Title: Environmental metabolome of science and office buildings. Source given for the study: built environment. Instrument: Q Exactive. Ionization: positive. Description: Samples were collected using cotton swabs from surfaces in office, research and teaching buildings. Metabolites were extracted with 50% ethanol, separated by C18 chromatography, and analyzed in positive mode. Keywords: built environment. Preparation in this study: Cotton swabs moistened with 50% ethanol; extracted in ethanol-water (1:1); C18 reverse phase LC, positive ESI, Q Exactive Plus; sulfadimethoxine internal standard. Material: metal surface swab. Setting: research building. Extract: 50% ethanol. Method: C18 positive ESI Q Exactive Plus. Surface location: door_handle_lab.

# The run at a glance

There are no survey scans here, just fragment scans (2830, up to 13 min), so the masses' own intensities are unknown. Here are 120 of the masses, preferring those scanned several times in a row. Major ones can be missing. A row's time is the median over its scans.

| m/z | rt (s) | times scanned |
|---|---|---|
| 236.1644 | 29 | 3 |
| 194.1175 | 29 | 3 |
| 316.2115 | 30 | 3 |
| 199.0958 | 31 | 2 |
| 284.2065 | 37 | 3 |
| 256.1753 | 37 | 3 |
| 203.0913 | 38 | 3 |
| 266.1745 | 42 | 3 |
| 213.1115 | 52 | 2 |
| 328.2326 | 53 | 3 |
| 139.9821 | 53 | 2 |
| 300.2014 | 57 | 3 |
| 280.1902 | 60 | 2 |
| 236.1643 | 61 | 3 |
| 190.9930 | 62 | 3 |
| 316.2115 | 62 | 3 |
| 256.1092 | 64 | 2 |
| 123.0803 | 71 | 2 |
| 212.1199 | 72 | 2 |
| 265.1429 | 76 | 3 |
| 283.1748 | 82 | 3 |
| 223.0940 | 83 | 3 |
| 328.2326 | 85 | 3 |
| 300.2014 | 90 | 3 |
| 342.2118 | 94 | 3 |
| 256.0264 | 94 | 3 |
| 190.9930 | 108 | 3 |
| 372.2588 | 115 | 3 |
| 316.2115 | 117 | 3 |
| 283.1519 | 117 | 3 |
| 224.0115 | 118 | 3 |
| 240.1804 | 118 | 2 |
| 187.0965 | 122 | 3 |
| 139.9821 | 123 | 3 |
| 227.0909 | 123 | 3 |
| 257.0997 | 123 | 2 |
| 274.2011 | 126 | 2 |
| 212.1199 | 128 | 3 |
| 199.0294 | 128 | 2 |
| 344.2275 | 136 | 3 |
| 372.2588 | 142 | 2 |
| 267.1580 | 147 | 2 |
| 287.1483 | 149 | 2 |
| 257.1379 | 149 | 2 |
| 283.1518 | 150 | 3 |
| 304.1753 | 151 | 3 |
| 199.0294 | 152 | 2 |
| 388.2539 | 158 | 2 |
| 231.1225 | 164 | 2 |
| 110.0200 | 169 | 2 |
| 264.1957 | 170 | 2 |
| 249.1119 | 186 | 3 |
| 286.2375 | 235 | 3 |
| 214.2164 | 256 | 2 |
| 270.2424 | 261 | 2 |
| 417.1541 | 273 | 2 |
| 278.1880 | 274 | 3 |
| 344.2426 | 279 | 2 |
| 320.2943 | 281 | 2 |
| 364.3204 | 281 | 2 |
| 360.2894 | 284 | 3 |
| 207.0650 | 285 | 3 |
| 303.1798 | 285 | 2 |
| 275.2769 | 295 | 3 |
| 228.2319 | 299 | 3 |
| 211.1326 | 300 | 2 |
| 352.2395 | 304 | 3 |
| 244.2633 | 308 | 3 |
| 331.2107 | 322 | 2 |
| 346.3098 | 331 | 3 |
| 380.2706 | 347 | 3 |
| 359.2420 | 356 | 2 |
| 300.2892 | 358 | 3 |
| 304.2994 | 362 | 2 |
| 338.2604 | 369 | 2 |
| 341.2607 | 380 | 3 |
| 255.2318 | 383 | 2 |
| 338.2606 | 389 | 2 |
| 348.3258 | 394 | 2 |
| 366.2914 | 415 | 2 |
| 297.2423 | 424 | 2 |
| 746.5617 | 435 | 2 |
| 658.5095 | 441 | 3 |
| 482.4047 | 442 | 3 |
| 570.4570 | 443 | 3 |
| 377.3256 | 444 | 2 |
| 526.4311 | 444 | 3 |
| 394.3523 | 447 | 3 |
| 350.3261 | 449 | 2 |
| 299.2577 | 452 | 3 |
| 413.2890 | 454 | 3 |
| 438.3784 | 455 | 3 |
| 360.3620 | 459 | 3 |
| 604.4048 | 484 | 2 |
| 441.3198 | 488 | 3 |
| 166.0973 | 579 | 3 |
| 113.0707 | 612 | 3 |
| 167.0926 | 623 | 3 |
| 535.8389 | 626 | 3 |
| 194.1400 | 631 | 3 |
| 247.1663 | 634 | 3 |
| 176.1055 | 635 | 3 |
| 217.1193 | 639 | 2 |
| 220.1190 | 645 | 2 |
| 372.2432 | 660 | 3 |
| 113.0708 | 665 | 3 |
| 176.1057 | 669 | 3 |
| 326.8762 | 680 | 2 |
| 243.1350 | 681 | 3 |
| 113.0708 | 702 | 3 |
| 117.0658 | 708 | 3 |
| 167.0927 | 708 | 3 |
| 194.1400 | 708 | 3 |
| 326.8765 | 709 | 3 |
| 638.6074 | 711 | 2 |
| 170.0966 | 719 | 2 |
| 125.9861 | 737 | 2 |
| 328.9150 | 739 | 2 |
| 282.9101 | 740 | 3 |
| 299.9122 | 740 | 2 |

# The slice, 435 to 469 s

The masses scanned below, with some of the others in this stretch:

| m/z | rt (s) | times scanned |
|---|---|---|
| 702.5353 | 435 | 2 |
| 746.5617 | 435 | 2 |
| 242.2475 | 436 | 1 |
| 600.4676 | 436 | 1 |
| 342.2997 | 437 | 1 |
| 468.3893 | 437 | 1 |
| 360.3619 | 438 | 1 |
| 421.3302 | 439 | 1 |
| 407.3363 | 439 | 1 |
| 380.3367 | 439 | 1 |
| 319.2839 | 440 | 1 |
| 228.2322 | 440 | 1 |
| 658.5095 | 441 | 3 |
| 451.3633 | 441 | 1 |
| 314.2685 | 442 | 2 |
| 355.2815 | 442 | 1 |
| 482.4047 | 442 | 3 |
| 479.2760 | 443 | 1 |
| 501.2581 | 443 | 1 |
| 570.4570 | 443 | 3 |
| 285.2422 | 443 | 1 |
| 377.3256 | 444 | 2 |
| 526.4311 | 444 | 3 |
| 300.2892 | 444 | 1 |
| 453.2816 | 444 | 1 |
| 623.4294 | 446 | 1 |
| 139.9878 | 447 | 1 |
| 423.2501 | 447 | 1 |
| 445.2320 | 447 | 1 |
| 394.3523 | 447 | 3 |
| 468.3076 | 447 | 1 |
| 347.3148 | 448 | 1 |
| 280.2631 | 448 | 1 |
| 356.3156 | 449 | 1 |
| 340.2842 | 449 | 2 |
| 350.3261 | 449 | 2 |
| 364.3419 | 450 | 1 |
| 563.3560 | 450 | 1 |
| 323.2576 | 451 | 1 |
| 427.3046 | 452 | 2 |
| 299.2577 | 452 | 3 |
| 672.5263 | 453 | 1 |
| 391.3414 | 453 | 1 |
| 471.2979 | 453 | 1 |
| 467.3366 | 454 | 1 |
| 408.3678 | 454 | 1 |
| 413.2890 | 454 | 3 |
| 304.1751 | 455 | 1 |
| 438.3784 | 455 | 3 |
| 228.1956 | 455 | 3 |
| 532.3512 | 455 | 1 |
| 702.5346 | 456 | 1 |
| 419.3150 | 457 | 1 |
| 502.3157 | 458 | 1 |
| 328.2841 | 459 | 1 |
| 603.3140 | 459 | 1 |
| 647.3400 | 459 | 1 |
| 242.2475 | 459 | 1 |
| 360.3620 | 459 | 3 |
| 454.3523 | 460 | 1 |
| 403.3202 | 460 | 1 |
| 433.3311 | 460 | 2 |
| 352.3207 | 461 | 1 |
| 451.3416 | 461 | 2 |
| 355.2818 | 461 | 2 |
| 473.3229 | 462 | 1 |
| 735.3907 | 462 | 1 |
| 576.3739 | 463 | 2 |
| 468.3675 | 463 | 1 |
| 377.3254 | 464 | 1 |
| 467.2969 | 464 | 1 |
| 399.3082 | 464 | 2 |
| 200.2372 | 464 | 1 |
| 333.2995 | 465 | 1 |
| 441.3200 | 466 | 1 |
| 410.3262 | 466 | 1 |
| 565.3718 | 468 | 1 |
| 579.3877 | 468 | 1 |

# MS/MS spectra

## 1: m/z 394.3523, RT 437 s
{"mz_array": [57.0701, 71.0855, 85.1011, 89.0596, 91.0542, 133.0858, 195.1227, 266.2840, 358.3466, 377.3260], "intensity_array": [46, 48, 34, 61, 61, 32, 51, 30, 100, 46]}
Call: Best ion formula, uncertain: C21H48NO5+. (p = 0.75).
Peak formulas, by exact mass: 57.0701 = C4H9+ | 71.0855 = C5H11+ | 85.1011 = C6H13+ | 91.0542 = C7H7+ | 195.1227 = C8H19O5+ | 266.2840 = C18H36N+ | 377.3260 = C21H45O5+ (loss of NH3)

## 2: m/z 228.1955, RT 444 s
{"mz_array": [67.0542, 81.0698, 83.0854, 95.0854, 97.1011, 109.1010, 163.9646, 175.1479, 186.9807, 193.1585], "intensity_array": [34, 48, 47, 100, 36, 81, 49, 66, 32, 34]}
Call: Ion formula C13H26NO2+; adduct and structure open. (p = 0.99).
Peak formulas, by exact mass: 67.0542 = C5H7+ | 81.0698 = C6H9+ | 83.0854 = C6H11+ | 95.0854 = C7H11+ | 97.1011 = C7H13+ | 109.1010 = C8H13+ | 175.1479 = C13H19+ (loss of 2 H2O + NH3) | 193.1585 = C13H21O+ (loss of H2O + NH3)

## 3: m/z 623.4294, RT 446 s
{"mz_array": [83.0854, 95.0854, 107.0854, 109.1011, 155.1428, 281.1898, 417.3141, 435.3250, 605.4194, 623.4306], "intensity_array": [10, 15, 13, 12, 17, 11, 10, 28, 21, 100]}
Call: Ion formula C39H59O6+; adduct and structure open. (p = 0.96).
Peak formulas, by exact mass: 83.0854 = C6H11+ | 95.0854 = C7H11+ | 107.0854 = C8H11+ | 109.1011 = C8H13+ | 155.1428 = C10H19O+ | 281.1898 = C20H25O+ | 417.3141 = C30H41O+ | 435.3250 = C30H43O2+ | 605.4194 = C39H57O5+ (loss of H2O) | 623.4306 = precursor

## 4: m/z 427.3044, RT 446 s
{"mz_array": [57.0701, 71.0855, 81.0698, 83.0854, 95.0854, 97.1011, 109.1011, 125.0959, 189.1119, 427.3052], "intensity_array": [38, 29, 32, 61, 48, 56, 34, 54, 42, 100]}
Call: Tentative formulas, best first: C24H43O6+ 0.85. The first would be C24H42O6 as [M+H]+. If C24H43O6+: peaks explained: 189.1119 C9H17O4+, 125.0959 C8H13O+, 109.1011 C8H13+, 97.1011 C7H13+, 95.0854 C7H11+, 83.0854 C6H11+, 81.0698 C6H9+, 71.0855 C5H11+, 57.0701 C4H9+.

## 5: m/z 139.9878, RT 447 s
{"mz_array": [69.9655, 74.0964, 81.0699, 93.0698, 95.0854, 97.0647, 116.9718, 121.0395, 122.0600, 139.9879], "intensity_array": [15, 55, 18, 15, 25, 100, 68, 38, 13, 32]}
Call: Reads as inorganic or metal-containing ion. A better scan would help confirm this. (p = 0.78)

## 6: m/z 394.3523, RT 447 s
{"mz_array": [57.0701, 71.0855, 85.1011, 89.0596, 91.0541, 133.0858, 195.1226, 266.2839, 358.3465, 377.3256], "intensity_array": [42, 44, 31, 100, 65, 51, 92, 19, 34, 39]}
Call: Likely formula C21H44O5 ([M+NH4]+, ion C21H48NO5+). (p = 0.82). Likely class: Organooxygen compounds.
Candidates for C21H44O5 [M+NH4]+, with the chance of each: 38% 2-[2-[2-(2-tridecoxyethoxy)ethoxy]ethoxy]ethanol, CCCCCCCCCCCCCOCCOCCOCCOCCO | 4% 2-[2-[2-[2-(11-methyldodecoxy)ethoxy]ethoxy]ethoxy]ethanol, CC(C)CCCCCCCCCCOCCOCCOCCOCCO | 3% 2-[2-[2-(2-tridecan-5-yloxyethoxy)ethoxy]ethoxy]ethanol, CCCCCCCCC(CCCC)OCCOCCOCCOCCO | 3% 2-[2-[2-(2-tridecan-6-yloxyethoxy)ethoxy]ethoxy]ethanol, CCCCCCCC(CCCCC)OCCOCCOCCOCCO | 52% other
Peak formulas, by exact mass: 57.0701 = C4H9+ | 71.0855 = C5H11+ | 85.1011 = C6H13+ | 91.0541 = C7H7+ | 195.1226 = C8H19O5+ | 266.2839 = C18H36N+ | 377.3256 = C21H45O5+ (loss of NH3)

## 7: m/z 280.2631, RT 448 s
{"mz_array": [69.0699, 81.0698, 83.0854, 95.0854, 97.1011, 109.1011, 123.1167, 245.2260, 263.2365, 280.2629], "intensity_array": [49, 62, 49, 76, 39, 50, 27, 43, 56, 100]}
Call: Ion formula C18H34NO+; adduct and structure open. (p = 1.00). Likely class: Fatty Acyls.
Peak formulas, by exact mass: 69.0699 = C5H9+ | 81.0698 = C6H9+ | 83.0854 = C6H11+ | 95.0854 = C7H11+ | 97.1011 = C7H13+ | 109.1011 = C8H13+ | 123.1167 = C9H15+ | 245.2260 = C18H29+ (loss of H2O + NH3) | 263.2365 = C18H31O+ (loss of NH3) | 280.2629 = precursor

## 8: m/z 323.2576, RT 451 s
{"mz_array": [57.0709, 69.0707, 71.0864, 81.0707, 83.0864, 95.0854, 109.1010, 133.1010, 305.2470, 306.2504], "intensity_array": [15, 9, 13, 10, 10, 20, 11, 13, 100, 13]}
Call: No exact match. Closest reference: FA 20:3 ([M+H-H2O]+ 289.2526), shifted by +34.0055 (+H2O2). Ion formula C20H35O3+. The scaffold is a hypothesis.
Peak formulas, by exact mass: 69.0707 = C5H9+ | 71.0864 = C5H11+ | 81.0707 = C6H9+ | 83.0864 = C6H11+ | 95.0854 = C7H11+ | 109.1010 = C8H13+ | 133.1010 = C10H13+ | 305.2470 = C20H33O2+ (loss of H2O)

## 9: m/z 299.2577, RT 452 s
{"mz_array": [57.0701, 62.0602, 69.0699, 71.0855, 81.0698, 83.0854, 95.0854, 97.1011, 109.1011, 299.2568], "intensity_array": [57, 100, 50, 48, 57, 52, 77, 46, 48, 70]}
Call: Ion formula C18H35O3+; adduct and structure open. (p = 1.00). Likely class: Fatty Acyls.
Peak formulas, by exact mass: 57.0701 = C4H9+ | 69.0699 = C5H9+ | 71.0855 = C5H11+ | 81.0698 = C6H9+ | 83.0854 = C6H11+ | 95.0854 = C7H11+ | 97.1011 = C7H13+ | 109.1011 = C8H13+ | 299.2568 = precursor

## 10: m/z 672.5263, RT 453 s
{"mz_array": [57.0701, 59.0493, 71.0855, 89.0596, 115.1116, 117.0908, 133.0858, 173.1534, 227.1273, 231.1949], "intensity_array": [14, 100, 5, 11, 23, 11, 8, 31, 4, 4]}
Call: Likely formula C34H70O11 ([M+NH4]+, ion C34H74NO11+). (p = 0.97). Likely class: Organooxygen compounds.
Candidates for C34H70O11 [M+NH4]+, with the chance of each: 20% CCCCOC(C)COC(C)COC(C)COC(C)COC(C)COC(C)COC(C)COC(C)COC(C)COC(C)CO | 18% CCCCOCC(C)OCC(C)OCC(C)OCC(C)OCC(C)OCC(C)OCC(C)OCC(C)OCC(C)OCC(C)O (in silico) | 62% other
Peak formulas, by exact mass: 57.0701 = C4H9+ | 59.0493 = C3H7O+ | 71.0855 = C5H11+ | 89.0596 = C4H9O2+ | 115.1116 = C7H15O+ | 117.0908 = C6H13O2+ | 133.0858 = C6H13O3+ | 173.1534 = C10H21O2+ | 227.1273 = C12H19O4+ | 231.1949 = C13H27O3+

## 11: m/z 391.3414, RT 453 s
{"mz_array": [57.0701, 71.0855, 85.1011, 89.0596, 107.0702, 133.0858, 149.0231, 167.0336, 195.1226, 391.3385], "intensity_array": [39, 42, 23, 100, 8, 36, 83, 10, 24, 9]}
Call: Likely formula C22H46O5 ([M+H]+, ion C22H47O5+). (p = 0.97). Likely class: Organooxygen compounds.
Candidates for C22H46O5 [M+H]+, with the chance of each: 46% 2-[2-[2-(2-tetradecoxyethoxy)ethoxy]ethoxy]ethanol, CCCCCCCCCCCCCCOCCOCCOCCOCCO | 54% other
Peak formulas, by exact mass: 57.0701 = C4H9+ | 71.0855 = C5H11+ | 85.1011 = C6H13+ | 107.0702 = C4H11O3+ | 195.1226 = C8H19O5+ | 391.3385 = precursor

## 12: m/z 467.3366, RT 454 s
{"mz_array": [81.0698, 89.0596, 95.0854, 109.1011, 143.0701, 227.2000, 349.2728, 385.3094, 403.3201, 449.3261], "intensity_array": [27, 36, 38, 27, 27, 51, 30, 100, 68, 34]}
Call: Best ion formula, uncertain: C27H47O6+. (p = 0.89).
Peak formulas, by exact mass: 81.0698 = C6H9+ | 95.0854 = C7H11+ | 109.1011 = C8H13+ | 143.0701 = C7H11O3+ | 227.2000 = C14H27O2+ | 349.2728 = C22H37O3+ | 385.3094 = C26H41O2+ | 403.3201 = C26H43O3+ (loss of CH2O2 + H2O) | 449.3261 = C27H45O5+ (loss of H2O)

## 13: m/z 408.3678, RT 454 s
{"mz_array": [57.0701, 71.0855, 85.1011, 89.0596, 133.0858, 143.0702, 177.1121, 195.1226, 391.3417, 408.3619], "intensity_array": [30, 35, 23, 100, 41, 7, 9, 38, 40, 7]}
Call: Appears at about the same time as scan 11, and the two masses fit one molecule, C22H46O5, as [M+H]+ there and [M+NH4]+ here. Tentatively 2-[2-[2-(2-tetradecoxyethoxy)ethoxy]ethoxy]ethanol, CCCCCCCCCCCCCCOCCOCCOCCOCCO or a related isomer (C22H46O5, [M+NH4]+). (p = 0.66). Likely class: Organooxygen compounds.
Peak formulas, by exact mass: 57.0701 = C4H9+ | 71.0855 = C5H11+ | 85.1011 = C6H13+ | 143.0702 = C7H11O3+ | 195.1226 = C8H19O5+ | 391.3417 = C22H47O5+ (loss of NH3)

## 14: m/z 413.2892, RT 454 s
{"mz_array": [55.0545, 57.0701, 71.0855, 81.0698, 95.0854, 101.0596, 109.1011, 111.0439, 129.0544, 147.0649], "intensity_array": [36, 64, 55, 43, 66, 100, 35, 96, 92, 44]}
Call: Best ion formula, uncertain: C23H41O6+. (p = 0.70).
Peak formulas, by exact mass: 55.0545 = C4H7+ | 57.0701 = C4H9+ | 71.0855 = C5H11+ | 81.0698 = C6H9+ | 95.0854 = C7H11+ | 101.0596 = C5H9O2+ | 109.1011 = C8H13+ | 111.0439 = C6H7O2+ | 129.0544 = C6H9O3+ | 147.0649 = C6H11O4+

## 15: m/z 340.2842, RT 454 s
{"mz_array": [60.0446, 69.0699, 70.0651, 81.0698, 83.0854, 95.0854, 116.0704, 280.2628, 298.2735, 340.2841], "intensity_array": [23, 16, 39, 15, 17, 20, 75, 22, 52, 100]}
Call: Ion formula C20H38NO3+; adduct and structure open. (p = 1.00).
Peak formulas, by exact mass: 60.0446 = C2H6NO+ | 69.0699 = C5H9+ | 70.0651 = C4H8N+ | 81.0698 = C6H9+ | 83.0854 = C6H11+ | 95.0854 = C7H11+ | 116.0704 = C5H10NO2+ | 280.2628 = C18H34NO+ (loss of C2H4O2) | 298.2735 = C18H36NO2+ (loss of C2H2O) | 340.2841 = precursor

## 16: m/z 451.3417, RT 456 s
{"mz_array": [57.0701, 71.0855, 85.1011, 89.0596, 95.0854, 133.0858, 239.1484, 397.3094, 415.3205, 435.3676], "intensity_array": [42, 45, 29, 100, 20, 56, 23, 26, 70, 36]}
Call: Likely formula C27H46O5 ([M+H]+, ion C27H47O5+). (p = 0.80).
Peak formulas, by exact mass: 57.0701 = C4H9+ | 71.0855 = C5H11+ | 85.1011 = C6H13+ | 95.0854 = C7H11+ | 397.3094 = C27H41O2+ (loss of 3 H2O) | 415.3205 = C27H43O3+ (loss of 2 H2O)

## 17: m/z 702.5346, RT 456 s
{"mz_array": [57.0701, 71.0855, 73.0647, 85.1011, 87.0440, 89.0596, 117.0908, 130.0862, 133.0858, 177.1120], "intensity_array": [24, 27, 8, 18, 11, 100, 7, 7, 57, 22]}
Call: Likely formula C35H72O12 ([M+NH4]+, ion C35H76NO12+). (p = 0.94). Likely class: Organooxygen compounds.
Peak formulas, by exact mass: 57.0701 = C4H9+ | 71.0855 = C5H11+ | 73.0647 = C4H9O+ | 85.1011 = C6H13+ | 87.0440 = C4H7O2+ | 89.0596 = C4H9O2+ | 117.0908 = C6H13O2+ | 133.0858 = C6H13O3+ | 177.1120 = C8H17O4+

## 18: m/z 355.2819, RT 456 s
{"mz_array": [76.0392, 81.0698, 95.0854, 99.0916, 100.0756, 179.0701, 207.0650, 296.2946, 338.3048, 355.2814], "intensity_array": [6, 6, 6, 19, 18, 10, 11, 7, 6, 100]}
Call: Best ion formula, uncertain: C19H40NaO4+. A better scan would help confirm this.

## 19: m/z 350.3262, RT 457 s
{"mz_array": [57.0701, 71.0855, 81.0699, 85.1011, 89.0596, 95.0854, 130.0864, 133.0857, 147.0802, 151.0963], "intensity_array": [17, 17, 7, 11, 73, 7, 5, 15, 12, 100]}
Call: Tentatively 2-[2-(2-tridecoxyethoxy)ethoxy]ethanol, CCCCCCCCCCCCCOCCOCCOCCO or a related isomer (C19H40O4, [M+NH4]+). (p = 0.56).
Peak formulas, by exact mass: 57.0701 = C4H9+ | 71.0855 = C5H11+ | 81.0699 = C6H9+ | 85.1011 = C6H13+ | 95.0854 = C7H11+ | 151.0963 = C6H15O4+

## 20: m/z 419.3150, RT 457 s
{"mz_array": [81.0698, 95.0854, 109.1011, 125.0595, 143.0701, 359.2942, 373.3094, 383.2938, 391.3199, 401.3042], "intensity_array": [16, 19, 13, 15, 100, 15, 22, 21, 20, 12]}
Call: Ion formula C26H43O4+; adduct and structure open. May be an in-source fragment. (p = 0.93).
Peak formulas, by exact mass: 81.0698 = C6H9+ | 95.0854 = C7H11+ | 109.1011 = C8H13+ | 125.0595 = C7H9O2+ | 143.0701 = C7H11O3+ | 359.2942 = C24H39O2+ (loss of C2H4O2) | 373.3094 = C25H41O2+ (loss of CH2O2) | 383.2938 = C26H39O2+ (loss of 2 H2O) | 391.3199 = C25H43O3+ (loss of CO) | 401.3042 = C26H41O3+ (loss of H2O)

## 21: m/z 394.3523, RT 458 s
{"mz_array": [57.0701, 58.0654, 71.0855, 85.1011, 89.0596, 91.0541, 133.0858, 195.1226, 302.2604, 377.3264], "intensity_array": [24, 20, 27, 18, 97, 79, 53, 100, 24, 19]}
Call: Best ion formula, uncertain: C21H48NO5+. (p = 0.83). Likely class: Organooxygen compounds.
Candidates for C21H44O5 [M+NH4]+, with the chance of each: 38% 2-[2-[2-(2-tridecoxyethoxy)ethoxy]ethoxy]ethanol, CCCCCCCCCCCCCOCCOCCOCCOCCO | 4% 2-[2-[2-(2-tridecan-6-yloxyethoxy)ethoxy]ethoxy]ethanol, CCCCCCCC(CCCCC)OCCOCCOCCOCCO | 3% 2-[2-[2-[2-(11-methyldodecoxy)ethoxy]ethoxy]ethoxy]ethanol, CC(C)CCCCCCCCCCOCCOCCOCCOCCO | 55% other
Peak formulas, by exact mass: 57.0701 = C4H9+ | 71.0855 = C5H11+ | 85.1011 = C6H13+ | 91.0541 = C7H7+ | 195.1226 = C8H19O5+ | 377.3264 = C21H45O5+ (loss of NH3)

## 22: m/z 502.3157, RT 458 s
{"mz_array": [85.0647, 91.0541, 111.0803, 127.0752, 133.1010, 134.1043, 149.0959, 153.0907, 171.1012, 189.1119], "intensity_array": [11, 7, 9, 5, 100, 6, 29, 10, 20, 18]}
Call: [M+NH4]+ of C29H40O6; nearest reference CCCc1ccc(C2OC(C(O)CO)C3OC(c4ccc(CCC)cc4)OC(CCC)C3O2)cc1, or a close isomer. Compound class: Benzenoids / Benzene and substituted derivatives.
Peak formulas, by exact mass: 85.0647 = C5H9O+ | 91.0541 = C7H7+ | 133.1010 = C10H13+ | 149.0959 = C10H13O+ | 153.0907 = C9H13O2+ | 171.1012 = C9H15O3+ | 189.1119 = C9H17O4+

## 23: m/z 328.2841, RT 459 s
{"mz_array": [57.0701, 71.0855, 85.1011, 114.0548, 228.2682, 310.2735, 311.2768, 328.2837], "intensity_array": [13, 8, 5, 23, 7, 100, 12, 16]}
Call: Likely formula C19H37NO3 ([M+H]+, ion C19H38NO3+). (p = 0.97).
Candidates for C19H37NO3 [M+H]+, with the chance of each: 25% 4-oxo-4-(pentadecylamino)butanoic acid, CCCCCCCCCCCCCCCNC(=O)CCC(=O)O | 3% CCCCCCCCCCCCCCN(C)C(=O)CCC(=O)O (in silico) | 72% other
Peak formulas, by exact mass: 57.0701 = C4H9+ | 71.0855 = C5H11+ | 85.1011 = C6H13+ | 114.0548 = C5H8NO2+ | 228.2682 = C15H34N+ | 310.2735 = C19H36NO2+ (loss of H2O) | 328.2837 = precursor

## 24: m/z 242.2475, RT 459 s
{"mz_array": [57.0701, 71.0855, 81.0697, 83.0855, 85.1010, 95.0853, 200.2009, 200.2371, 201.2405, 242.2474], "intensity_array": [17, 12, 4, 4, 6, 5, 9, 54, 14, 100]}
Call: Likely formula C15H31NO ([M+H]+, ion C15H32NO+). (p = 0.85).
Peak formulas, by exact mass: 57.0701 = C4H9+ | 71.0855 = C5H11+ | 81.0697 = C6H9+ | 83.0855 = C6H11+ | 85.1010 = C6H13+ | 95.0853 = C7H11+ | 200.2009 = C12H26NO+ (loss of C3H6) | 200.2371 = C13H30N+ (loss of C2H2O) | 242.2474 = precursor

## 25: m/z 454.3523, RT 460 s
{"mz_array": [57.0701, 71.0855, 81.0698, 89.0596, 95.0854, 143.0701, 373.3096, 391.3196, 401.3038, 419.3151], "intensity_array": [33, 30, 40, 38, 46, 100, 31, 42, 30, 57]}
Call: Likely formula C26H44O5 ([M+NH4]+, ion C26H48NO5+). (p = 0.94).
Candidates for C26H44O5 [M+NH4]+, with the chance of each: 8% CCCCCCCCC=CCCCCCCCC=C1CC(CO)(COC(C)=O)OC1=O | 7% stolonic acid B, CCCCC=CC=CCCCCCCCCC1CCC(C2CCC(CC(=O)O)OO2)O1 | 85% other
Peak formulas, by exact mass: 57.0701 = C4H9+ | 71.0855 = C5H11+ | 81.0698 = C6H9+ | 95.0854 = C7H11+ | 143.0701 = C7H11O3+ | 373.3096 = C25H41O2+ | 391.3196 = C25H43O3+ (loss of CH5NO2) | 401.3038 = C26H41O3+ (loss of 2 H2O + NH3) | 419.3151 = C26H43O4+ (loss of H2O + NH3)

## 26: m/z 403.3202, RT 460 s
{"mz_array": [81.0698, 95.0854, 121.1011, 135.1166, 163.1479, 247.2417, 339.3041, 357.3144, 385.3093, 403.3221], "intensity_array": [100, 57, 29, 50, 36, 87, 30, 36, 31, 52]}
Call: Ion formula C26H43O3+; adduct and structure open. (p = 1.00).
Peak formulas, by exact mass: 81.0698 = C6H9+ | 95.0854 = C7H11+ | 121.1011 = C9H13+ | 135.1166 = C10H15+ | 163.1479 = C12H19+ | 247.2417 = C18H31+ | 339.3041 = C25H39+ (loss of CH2O2 + H2O) | 357.3144 = C25H41O+ (loss of CH2O2) | 385.3093 = C26H41O2+ (loss of H2O) | 403.3221 = precursor

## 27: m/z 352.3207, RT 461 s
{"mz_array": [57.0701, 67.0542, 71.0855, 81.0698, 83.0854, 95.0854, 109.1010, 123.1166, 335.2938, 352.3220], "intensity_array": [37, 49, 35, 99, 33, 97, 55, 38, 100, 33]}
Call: Ion formula C22H42NO2+; adduct and structure open. (p = 1.00). Likely class: Fatty Acyls.
Peak formulas, by exact mass: 57.0701 = C4H9+ | 67.0542 = C5H7+ | 71.0855 = C5H11+ | 81.0698 = C6H9+ | 83.0854 = C6H11+ | 95.0854 = C7H11+ | 109.1010 = C8H13+ | 123.1166 = C9H15+ | 335.2938 = C22H39O2+ (loss of NH3) | 352.3220 = precursor

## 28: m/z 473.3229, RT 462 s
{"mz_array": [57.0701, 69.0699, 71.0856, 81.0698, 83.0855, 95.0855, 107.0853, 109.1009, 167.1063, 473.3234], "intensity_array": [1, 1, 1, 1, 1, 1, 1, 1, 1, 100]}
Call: Elutes with scan 16, and the two masses fit one molecule, C27H46O5, as [M+H]+ there and [M+Na]+ here. So this ion is probably C27H46NaO5+.
Peak formulas, by exact mass: 57.0701 = C4H9+ | 69.0699 = C5H9+ | 71.0856 = C5H11+ | 81.0698 = C6H9+ | 83.0855 = C6H11+ | 95.0855 = C7H11+ | 107.0853 = C8H11+ | 109.1009 = C8H13+ | 167.1063 = C10H15O2+ | 473.3234 = precursor

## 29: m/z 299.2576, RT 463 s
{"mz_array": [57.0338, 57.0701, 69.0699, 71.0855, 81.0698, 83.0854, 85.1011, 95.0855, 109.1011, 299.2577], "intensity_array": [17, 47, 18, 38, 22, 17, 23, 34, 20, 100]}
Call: Ion formula C18H35O3+; adduct and structure open. (p = 1.00). Likely class: Glycerolipids.
Peak formulas, by exact mass: 57.0338 = C3H5O+ | 57.0701 = C4H9+ | 69.0699 = C5H9+ | 71.0855 = C5H11+ | 81.0698 = C6H9+ | 83.0854 = C6H11+ | 85.1011 = C6H13+ | 95.0855 = C7H11+ | 109.1011 = C8H13+ | 299.2577 = precursor

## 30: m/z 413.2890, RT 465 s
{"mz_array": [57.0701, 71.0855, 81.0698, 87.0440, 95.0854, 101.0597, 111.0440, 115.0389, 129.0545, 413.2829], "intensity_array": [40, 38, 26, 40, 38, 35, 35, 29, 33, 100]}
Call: Tentative formulas, best first: C23H41O6+ 0.89. The first would be C23H40O6 as [M+H]+. If C23H41O6+: assigned product ions: 129.0545 C6H9O3+, 115.0389 C5H7O3+, 111.0440 C6H7O2+, 101.0597 C5H9O2+, 95.0854 C7H11+, 87.0440 C4H7O2+, 81.0698 C6H9+, 71.0855 C5H11+, 57.0701 C4H9+.

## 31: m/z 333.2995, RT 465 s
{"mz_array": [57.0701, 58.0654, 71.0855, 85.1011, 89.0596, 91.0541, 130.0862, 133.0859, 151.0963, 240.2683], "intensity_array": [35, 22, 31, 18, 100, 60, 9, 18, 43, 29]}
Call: Tentatively 2-[2-(2-tridecoxyethoxy)ethoxy]ethanol, CCCCCCCCCCCCCOCCOCCOCCO or a related isomer (C19H40O4, [M+H]+). (p = 0.56).
Peak formulas, by exact mass: 57.0701 = C4H9+ | 71.0855 = C5H11+ | 85.1011 = C6H13+ | 91.0541 = C7H7+ | 151.0963 = C6H15O4+

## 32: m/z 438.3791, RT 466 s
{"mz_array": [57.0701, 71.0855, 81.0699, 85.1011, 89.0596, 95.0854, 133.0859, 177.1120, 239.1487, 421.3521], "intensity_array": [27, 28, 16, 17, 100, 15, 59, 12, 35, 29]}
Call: Likely formula C23H48O6 ([M+NH4]+, ion C23H52NO6+). (p = 0.91). Likely class: Organooxygen compounds. A better scan would help confirm this.
Peak formulas, by exact mass: 57.0701 = C4H9+ | 71.0855 = C5H11+ | 81.0699 = C6H9+ | 85.1011 = C6H13+ | 95.0854 = C7H11+ | 239.1487 = C10H23O6+ | 421.3521 = C23H49O6+ (loss of NH3)

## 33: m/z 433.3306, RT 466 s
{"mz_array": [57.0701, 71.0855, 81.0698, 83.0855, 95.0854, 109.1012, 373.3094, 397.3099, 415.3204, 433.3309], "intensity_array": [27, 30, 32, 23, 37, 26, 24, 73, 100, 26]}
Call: Comes out with scan 16, and the two masses fit one molecule, C27H46O5, as [M+H]+ there and [M+H-H2O]+ here. So this ion is probably C27H45O4+.
Peak formulas, by exact mass: 57.0701 = C4H9+ | 71.0855 = C5H11+ | 81.0698 = C6H9+ | 83.0855 = C6H11+ | 95.0854 = C7H11+ | 109.1012 = C8H13+ | 397.3099 = C27H41O2+ (loss of 2 H2O) | 415.3204 = C27H43O3+ (loss of H2O) | 433.3309 = precursor

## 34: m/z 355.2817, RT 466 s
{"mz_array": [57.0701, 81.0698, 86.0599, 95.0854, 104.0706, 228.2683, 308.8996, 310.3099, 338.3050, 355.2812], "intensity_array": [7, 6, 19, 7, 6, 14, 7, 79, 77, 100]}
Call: Appears at about the same time as scan 31, and together they fit one molecule, C19H40O4, as [M+H]+ there and [M+Na]+ here. So this ion is probably C19H40NaO4+.

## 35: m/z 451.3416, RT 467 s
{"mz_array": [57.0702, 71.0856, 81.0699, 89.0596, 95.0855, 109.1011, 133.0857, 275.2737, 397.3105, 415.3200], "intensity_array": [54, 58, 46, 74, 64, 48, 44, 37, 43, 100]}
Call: Likely formula C27H46O5 ([M+H]+, ion C27H47O5+). (p = 0.79).
Peak formulas, by exact mass: 57.0702 = C4H9+ | 71.0856 = C5H11+ | 81.0699 = C6H9+ | 95.0855 = C7H11+ | 109.1011 = C8H13+ | 275.2737 = C20H35+ | 397.3105 = C27H41O2+ (loss of 3 H2O) | 415.3200 = C27H43O3+ (loss of 2 H2O)

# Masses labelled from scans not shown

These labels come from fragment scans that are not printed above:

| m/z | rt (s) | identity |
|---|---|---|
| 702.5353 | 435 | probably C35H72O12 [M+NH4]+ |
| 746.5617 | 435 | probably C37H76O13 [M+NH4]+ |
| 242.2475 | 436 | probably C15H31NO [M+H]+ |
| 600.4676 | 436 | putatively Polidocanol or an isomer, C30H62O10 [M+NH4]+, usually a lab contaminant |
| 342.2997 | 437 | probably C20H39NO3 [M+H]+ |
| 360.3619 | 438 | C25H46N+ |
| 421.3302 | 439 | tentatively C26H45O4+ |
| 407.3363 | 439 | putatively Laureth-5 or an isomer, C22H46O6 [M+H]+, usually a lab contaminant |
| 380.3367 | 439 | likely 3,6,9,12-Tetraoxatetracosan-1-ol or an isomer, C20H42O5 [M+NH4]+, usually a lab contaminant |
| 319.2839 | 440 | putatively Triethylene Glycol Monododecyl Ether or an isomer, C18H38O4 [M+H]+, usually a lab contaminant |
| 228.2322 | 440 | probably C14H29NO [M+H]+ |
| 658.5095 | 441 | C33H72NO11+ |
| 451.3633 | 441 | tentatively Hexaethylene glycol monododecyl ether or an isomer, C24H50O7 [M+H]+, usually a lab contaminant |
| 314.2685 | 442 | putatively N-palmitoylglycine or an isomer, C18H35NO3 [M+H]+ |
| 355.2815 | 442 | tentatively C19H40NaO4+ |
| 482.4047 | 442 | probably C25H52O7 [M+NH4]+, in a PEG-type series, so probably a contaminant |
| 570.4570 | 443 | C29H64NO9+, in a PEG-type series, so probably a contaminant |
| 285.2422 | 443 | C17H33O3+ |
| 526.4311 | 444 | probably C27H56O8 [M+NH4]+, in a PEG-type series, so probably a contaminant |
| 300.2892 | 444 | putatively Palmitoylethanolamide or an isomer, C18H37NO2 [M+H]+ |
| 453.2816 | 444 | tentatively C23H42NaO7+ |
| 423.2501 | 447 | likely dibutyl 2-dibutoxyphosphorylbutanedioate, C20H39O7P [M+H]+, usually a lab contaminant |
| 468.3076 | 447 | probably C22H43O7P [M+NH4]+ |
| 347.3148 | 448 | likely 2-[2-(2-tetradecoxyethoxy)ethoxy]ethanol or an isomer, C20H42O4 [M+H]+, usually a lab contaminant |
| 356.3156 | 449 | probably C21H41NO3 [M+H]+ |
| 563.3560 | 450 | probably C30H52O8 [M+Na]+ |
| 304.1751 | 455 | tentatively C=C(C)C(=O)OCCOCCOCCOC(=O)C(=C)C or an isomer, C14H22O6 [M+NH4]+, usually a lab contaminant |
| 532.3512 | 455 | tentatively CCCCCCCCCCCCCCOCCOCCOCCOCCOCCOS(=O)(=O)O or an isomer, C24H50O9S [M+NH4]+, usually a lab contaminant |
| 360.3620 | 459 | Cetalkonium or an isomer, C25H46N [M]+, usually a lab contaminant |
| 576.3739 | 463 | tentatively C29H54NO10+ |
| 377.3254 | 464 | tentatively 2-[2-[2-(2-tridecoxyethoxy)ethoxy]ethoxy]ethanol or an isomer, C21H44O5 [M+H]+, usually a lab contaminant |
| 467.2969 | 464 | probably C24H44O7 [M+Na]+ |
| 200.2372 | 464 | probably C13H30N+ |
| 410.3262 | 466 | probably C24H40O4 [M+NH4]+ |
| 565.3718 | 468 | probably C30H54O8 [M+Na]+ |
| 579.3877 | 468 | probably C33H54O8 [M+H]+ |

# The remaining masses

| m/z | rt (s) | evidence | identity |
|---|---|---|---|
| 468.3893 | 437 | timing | probably [M+NH4]+ of the molecule that gives 451.3633 (tentatively Hexaethylene glycol monododecyl ether or an isomer), usually a lab contaminant |
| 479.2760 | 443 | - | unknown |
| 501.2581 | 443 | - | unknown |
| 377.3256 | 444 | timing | probably [M+H]+ of the molecule that gives 394.3523 (C21H44O5), in a PEG-type series, so probably a contaminant |
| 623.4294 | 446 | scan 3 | C39H59O6+ |
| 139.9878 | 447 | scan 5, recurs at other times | probably an inorganic or metal-containing ion (perhaps background, or a peak's tail) |
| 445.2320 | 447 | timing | probably [M+Na]+ of the molecule that gives 423.2501 (likely dibutyl 2-dibutoxyphosphorylbutanedioate), usually a lab contaminant |
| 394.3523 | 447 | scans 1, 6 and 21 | probably C21H44O5 [M+NH4]+, in a PEG-type series, so probably a contaminant |
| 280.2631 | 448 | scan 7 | C18H34NO+ |
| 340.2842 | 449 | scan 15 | C20H38NO3+ |
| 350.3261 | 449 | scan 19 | tentatively 2-[2-(2-tridecoxyethoxy)ethoxy]ethanol or an isomer, C19H40O4 [M+NH4]+, usually a lab contaminant |
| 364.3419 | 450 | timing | probably [M+NH4]+ of the molecule that gives 347.3148 (likely 2-[2-(2-tetradecoxyethoxy)ethoxy]ethanol or an isomer), usually a lab contaminant |
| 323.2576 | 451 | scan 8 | C20H35O3+ |
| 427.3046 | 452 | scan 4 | unknown |
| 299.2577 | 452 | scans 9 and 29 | C18H35O3+ |
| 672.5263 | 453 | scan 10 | probably C34H70O11 [M+NH4]+, in a PEG-type series, so probably a contaminant |
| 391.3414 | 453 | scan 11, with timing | probably [M+H]+ of the molecule that gives 408.3678 (C22H46O5), usually a lab contaminant |
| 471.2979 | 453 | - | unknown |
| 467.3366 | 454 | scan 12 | tentatively C27H47O6+ |
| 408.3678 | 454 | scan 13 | tentatively 2-[2-[2-(2-tetradecoxyethoxy)ethoxy]ethoxy]ethanol or an isomer, C22H46O5 [M+NH4]+, usually a lab contaminant |
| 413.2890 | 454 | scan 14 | tentatively C23H41O6+ |
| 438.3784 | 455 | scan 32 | probably C23H48O6 [M+NH4]+, in a PEG-type series, so probably a contaminant |
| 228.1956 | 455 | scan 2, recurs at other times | C13H26NO2+ (perhaps background, or a peak's tail) |
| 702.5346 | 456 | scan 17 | probably C35H72O12 [M+NH4]+ |
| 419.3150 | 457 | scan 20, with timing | probably [M+H-H2O]+ of the molecule that gives 454.3523 (C26H44O5) |
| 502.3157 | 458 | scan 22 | tentatively CCCc1ccc(C2OC(C(O)CO)C3OC(c4ccc(CCC)cc4)OC(CCC)C3O2)cc1 or an isomer, C29H40O6 [M+NH4]+ |
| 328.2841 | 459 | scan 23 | probably C19H37NO3 [M+H]+ |
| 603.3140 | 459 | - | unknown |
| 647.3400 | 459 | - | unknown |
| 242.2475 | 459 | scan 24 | probably C15H31NO [M+H]+ |
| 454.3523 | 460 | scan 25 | probably C26H44O5 [M+NH4]+ |
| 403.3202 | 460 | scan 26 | C26H43O3+ |
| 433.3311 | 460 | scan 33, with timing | probably [M+H-H2O]+ of the molecule that gives 451.3416 (C27H46O5) |
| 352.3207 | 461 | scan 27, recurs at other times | C22H42NO2+ (perhaps background, or a peak's tail) |
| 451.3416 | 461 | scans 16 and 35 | probably C27H46O5 [M+H]+ |
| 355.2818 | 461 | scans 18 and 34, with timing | probably [M+Na]+ of the molecule that gives 333.2995 (tentatively 2-[2-(2-tridecoxyethoxy)ethoxy]ethanol or an isomer), usually a lab contaminant |
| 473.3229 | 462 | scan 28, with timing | probably [M+Na]+ of the molecule that gives 451.3416 (C27H46O5) |
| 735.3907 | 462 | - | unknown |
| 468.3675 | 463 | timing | probably [M+NH4]+ of the molecule that gives 451.3416 (C27H46O5) |
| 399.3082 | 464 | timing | probably [M+Na]+ of the molecule that gives 377.3254 (C21H44O5), usually a lab contaminant |
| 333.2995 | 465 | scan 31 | tentatively 2-[2-(2-tridecoxyethoxy)ethoxy]ethanol or an isomer, C19H40O4 [M+H]+, usually a lab contaminant |
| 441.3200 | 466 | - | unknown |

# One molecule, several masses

- At 441 s, 2 masses probably come from one molecule, tentatively Hexaethylene glycol monododecyl ether or an isomer (C24H50O7), usually a lab contaminant: 451.3633 [M+H]+ and 468.3893 [M+NH4]+.
- At 447 s, 2 masses probably come from one molecule, likely dibutyl 2-dibutoxyphosphorylbutanedioate (C20H39O7P), usually a lab contaminant: 423.2501 [M+H]+ and 445.2320 [M+Na]+.
- At 447 s, 2 masses probably come from one molecule, C21H44O5, in a PEG-type series, so probably a contaminant: 394.3523 [M+NH4]+ and 377.3256 [M+H]+.
- At 448 s, 2 masses probably come from one molecule, likely 2-[2-(2-tetradecoxyethoxy)ethoxy]ethanol or an isomer (C20H42O4), usually a lab contaminant: 347.3148 [M+H]+ and 364.3419 [M+NH4]+.
- At 454 s, 2 masses probably come from one molecule, tentatively 2-[2-[2-(2-tetradecoxyethoxy)ethoxy]ethoxy]ethanol or an isomer (C22H46O5), usually a lab contaminant: 408.3678 [M+NH4]+ and 391.3414 [M+H]+.
- At 460 s, 2 masses probably come from one molecule, C26H44O5: 454.3523 [M+NH4]+ and 419.3150 [M+H-H2O]+.
- At 461 s, 4 masses probably come from one molecule, C27H46O5: 451.3416 [M+H]+, 473.3229 [M+Na]+, 468.3675 [M+NH4]+ and 433.3311 [M+H-H2O]+.
- At 464 s, 2 masses probably come from one molecule, tentatively 2-[2-[2-(2-tridecoxyethoxy)ethoxy]ethoxy]ethanol or an isomer (C21H44O5), usually a lab contaminant: 377.3254 [M+H]+ and 399.3082 [M+Na]+.
- At 465 s, 2 masses probably come from one molecule, tentatively 2-[2-(2-tridecoxyethoxy)ethoxy]ethanol or an isomer (C19H40O4), usually a lab contaminant: 333.2995 [M+H]+ and 355.2818 [M+Na]+.